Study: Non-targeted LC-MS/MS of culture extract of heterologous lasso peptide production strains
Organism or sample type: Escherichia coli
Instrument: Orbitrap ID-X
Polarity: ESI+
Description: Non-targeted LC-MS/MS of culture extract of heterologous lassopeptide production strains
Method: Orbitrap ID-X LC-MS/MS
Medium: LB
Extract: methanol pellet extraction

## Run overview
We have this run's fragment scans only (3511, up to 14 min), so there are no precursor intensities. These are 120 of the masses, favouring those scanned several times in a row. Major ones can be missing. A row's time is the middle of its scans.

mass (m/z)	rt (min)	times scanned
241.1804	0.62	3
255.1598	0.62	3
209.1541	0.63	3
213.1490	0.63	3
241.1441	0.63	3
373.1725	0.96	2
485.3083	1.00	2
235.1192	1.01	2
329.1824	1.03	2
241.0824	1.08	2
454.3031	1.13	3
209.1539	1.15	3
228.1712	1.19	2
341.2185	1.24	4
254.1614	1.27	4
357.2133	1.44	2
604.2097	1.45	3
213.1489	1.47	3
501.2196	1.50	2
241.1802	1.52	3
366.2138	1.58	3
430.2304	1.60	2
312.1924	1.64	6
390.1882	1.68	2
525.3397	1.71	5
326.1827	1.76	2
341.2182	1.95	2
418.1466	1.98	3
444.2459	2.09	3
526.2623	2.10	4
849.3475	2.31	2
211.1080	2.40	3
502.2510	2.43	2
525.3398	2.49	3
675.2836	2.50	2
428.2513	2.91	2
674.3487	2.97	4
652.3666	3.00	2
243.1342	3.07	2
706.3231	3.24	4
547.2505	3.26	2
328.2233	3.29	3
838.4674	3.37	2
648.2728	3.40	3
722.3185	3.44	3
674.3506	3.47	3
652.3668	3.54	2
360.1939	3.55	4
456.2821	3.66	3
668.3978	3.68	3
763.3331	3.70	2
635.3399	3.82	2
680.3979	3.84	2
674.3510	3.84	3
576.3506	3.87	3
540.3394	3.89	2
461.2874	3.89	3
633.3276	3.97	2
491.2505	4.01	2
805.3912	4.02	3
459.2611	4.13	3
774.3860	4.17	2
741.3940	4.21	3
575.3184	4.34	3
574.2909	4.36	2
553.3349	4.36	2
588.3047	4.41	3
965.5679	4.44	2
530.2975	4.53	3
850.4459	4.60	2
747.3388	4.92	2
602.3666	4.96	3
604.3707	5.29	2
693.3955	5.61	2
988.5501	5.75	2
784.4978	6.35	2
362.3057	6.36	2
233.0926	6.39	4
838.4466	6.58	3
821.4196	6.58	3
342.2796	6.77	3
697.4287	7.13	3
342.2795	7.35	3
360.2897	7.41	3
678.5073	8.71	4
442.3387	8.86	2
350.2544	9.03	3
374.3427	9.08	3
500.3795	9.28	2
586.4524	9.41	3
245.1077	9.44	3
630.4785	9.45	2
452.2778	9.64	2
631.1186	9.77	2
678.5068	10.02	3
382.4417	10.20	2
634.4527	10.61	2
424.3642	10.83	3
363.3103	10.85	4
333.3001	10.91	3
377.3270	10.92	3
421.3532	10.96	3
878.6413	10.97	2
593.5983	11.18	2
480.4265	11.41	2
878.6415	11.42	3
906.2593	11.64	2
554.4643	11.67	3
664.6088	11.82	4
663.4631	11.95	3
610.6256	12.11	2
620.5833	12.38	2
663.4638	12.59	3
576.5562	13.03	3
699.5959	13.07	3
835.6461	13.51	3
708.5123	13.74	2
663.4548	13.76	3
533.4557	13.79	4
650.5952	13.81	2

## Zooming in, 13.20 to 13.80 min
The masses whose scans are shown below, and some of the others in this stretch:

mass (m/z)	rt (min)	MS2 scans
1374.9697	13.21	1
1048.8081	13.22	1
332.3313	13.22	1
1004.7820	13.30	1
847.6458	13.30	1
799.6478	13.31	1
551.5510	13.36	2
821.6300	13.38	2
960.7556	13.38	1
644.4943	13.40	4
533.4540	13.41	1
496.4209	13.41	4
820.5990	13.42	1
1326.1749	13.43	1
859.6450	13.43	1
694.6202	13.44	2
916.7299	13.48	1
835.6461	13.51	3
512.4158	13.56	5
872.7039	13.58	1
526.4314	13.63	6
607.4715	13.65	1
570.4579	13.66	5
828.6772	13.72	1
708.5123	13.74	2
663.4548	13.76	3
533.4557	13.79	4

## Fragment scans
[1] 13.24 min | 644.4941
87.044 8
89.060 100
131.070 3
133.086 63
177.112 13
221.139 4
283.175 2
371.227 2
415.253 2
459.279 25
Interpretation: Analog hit: Polidocanol | CCCCCCCCCCCCOCCOCCOCCOCCOCCOCCOCCOCCOCCO | [M+NH4]+ | delta +44.0262 | +C2H4O. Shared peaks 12, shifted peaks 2. So [M+NH4]+ of C32H66O11. The link is tentative.
Peak assignments: 459.279 C20H43O11+; 415.253 C18H39O10+; 371.227 C16H35O9+; 283.175 C12H27O7+; 221.139 C10H21O5+; 177.112 C8H17O4+; 133.086 C6H13O3+; 131.070 C6H11O3+; 89.060 C4H9O2+; 87.044 C4H7O2+

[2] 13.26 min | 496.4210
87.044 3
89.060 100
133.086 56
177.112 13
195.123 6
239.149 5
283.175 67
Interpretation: C26H58NO7+; most likely C26H54O7 as [M+NH4]+. No structure assigned.
Peak assignments: 283.175 C12H27O7+; 239.149 C10H23O6+; 195.123 C8H19O5+

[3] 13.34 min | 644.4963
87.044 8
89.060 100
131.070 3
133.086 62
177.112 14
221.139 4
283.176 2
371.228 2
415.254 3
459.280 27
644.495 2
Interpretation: C32H70NO11+; most likely C32H66O11 as [M+NH4]+. No structure assigned. Likely class: Organooxygen compounds.
Candidates for C32H66O11 [M+NH4]+, with the chance of each: CCCCCCCCCCCCOCCOCCOCCOCCOCCOCCOCCOCCOCCOCCO 0.37; CC(C)CC(C)CC(CC(C)C)OCCOCCOCCOCCOCCOCCOCCOCCOCCOCCO 0.06; CCCCCCCCCCC(C)OCCOCCOCCOCCOCCOCCOCCOCCOCCOCCO (in silico) 0.04; none of these 0.53
Peak assignments: 644.495 C32H70NO11+ (precursor); 459.280 C20H43O11+; 177.112 C8H17O4+; 133.086 C6H13O3+; 89.060 C4H9O2+; 87.044 C4H7O2+

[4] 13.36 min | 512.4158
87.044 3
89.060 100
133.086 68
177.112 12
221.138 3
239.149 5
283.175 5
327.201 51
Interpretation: C26H58NO8+; most likely C26H54O8 as [M+NH4]+. No structure assigned.
Peak assignments: 327.201 C14H31O8+; 283.175 C12H27O7+; 239.149 C10H23O6+; 177.112 C8H17O4+; 133.086 C6H13O3+; 89.060 C4H9O2+

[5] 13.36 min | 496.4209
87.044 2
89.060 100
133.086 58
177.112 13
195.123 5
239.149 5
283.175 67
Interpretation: C26H58NO7+; most likely C26H54O7 as [M+NH4]+. No structure assigned.
Peak assignments: 283.175 C12H27O7+; 239.149 C10H23O6+; 195.123 C8H19O5+

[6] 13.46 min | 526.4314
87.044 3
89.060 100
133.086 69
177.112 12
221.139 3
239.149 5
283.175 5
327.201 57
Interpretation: C27H60NO8+; most likely C27H56O8 as [M+NH4]+. No structure assigned. Likely class: Organooxygen compounds.
Candidates for C27H56O8 [M+NH4]+, with the chance of each: CCCCCCCCCCCCCOCCOCCOCCOCCOCCOCCOCCO 0.19; CCCCCCCCCCCC(C)OCCOCCOCCOCCOCCOCCOCCO (in silico) 0.10; none of these 0.71
Peak assignments: 327.201 C14H31O8+; 283.175 C12H27O7+; 239.149 C10H23O6+

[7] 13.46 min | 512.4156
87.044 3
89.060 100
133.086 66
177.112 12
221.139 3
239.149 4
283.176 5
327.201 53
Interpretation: C26H58NO8+; most likely C26H54O8 as [M+NH4]+. No structure assigned. Likely class: Organooxygen compounds.
Peak assignments: 327.201 C14H31O8+; 283.176 C12H27O7+; 239.149 C10H23O6+; 177.112 C8H17O4+; 133.086 C6H13O3+; 89.060 C4H9O2+

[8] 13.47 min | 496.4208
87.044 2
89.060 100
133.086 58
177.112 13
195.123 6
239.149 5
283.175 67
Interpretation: C26H58NO7+; most likely C26H54O7 as [M+NH4]+. No structure assigned.
Peak assignments: 283.175 C12H27O7+; 239.149 C10H23O6+; 195.123 C8H19O5+

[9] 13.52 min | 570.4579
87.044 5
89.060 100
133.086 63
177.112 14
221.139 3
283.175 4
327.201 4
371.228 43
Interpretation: C29H64NO9+; most likely C29H60O9 as [M+NH4]+. No structure assigned.
Candidates for C29H60O9 [M+NH4]+, with the chance of each: CCCCCCCCCCCC(C)OCCOCCOCCOCCOCCOCCOCCOCCO 0.26; CCCCCCCCCCCCCOCCOCCOCCOCCOCCOCCOCCOCCO 0.14; CCCCCCCCCCC(CC)OCCOCCOCCOCCOCCOCCOCCOCCO (in silico) 0.04; CCCCCCC(CCCCCC)OCCOCCOCCOCCOCCOCCOCCOCCO (in silico) 0.03; none of these 0.53
Peak assignments: 371.228 C16H35O9+; 327.201 C14H31O8+; 283.175 C12H27O7+; 177.112 C8H17O4+; 133.086 C6H13O3+; 89.060 C4H9O2+; 87.044 C4H7O2+

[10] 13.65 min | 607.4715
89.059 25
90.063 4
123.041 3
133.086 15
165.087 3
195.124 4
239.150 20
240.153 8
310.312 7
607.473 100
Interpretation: Fragments with one fitting formula: 133.086 C6H13O3+, 89.059 C4H9O2+. Commonly read as 133.086 (polyethylene glycol unit), 89.059 (polyethylene glycol unit), though other structures fit. No formula scored well. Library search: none.

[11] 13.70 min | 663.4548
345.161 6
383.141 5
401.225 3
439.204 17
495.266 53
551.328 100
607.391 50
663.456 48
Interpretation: Putatively Tris(2,4-di-tert-butylphenyl)phosphate (C42H63O4P, [M+H]+): CC(C)(C)c1ccc(OP(=O)(Oc2ccc(C(C)(C)C)cc2C(C)(C)C)Oc2ccc(C(C)(C)C)cc2C(C)(C)C)c(C(C)(C)C)c1.
Peak assignments: 663.456 C42H64O4P+ (precursor); 607.391 C38H56O4P+; 551.328 C34H48O4P+; 495.266 C30H40O4P+; 439.204 C26H32O4P+; 383.141 C22H24O4P+

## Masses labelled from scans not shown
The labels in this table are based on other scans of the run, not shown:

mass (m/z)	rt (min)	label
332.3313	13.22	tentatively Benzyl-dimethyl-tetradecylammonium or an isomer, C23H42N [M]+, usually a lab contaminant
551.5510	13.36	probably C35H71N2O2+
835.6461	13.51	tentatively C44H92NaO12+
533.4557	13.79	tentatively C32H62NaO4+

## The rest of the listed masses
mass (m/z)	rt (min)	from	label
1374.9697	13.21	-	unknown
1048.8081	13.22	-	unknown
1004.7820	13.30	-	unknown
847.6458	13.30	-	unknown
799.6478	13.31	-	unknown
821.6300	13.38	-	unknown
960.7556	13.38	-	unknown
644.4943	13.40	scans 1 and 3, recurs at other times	probably C32H66O11 [M+NH4]+ (perhaps background, or a peak's tail)
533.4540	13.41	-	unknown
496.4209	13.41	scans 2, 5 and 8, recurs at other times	probably C26H54O7 [M+NH4]+ (perhaps background, or a peak's tail)
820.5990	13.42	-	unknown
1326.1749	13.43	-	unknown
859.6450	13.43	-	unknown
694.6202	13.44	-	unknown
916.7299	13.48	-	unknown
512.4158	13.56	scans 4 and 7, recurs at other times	probably C26H54O8 [M+NH4]+ (perhaps background, or a peak's tail)
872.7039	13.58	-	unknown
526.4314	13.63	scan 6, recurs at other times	probably C27H56O8 [M+NH4]+ (perhaps background, or a peak's tail)
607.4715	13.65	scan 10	unknown
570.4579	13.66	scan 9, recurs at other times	probably C29H60O9 [M+NH4]+ (perhaps background, or a peak's tail)
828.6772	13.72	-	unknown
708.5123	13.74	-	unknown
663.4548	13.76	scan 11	putatively Tris(2,4-di-tert-butylphenyl)phosphate, C42H63O4P [M+H]+, usually a lab contaminant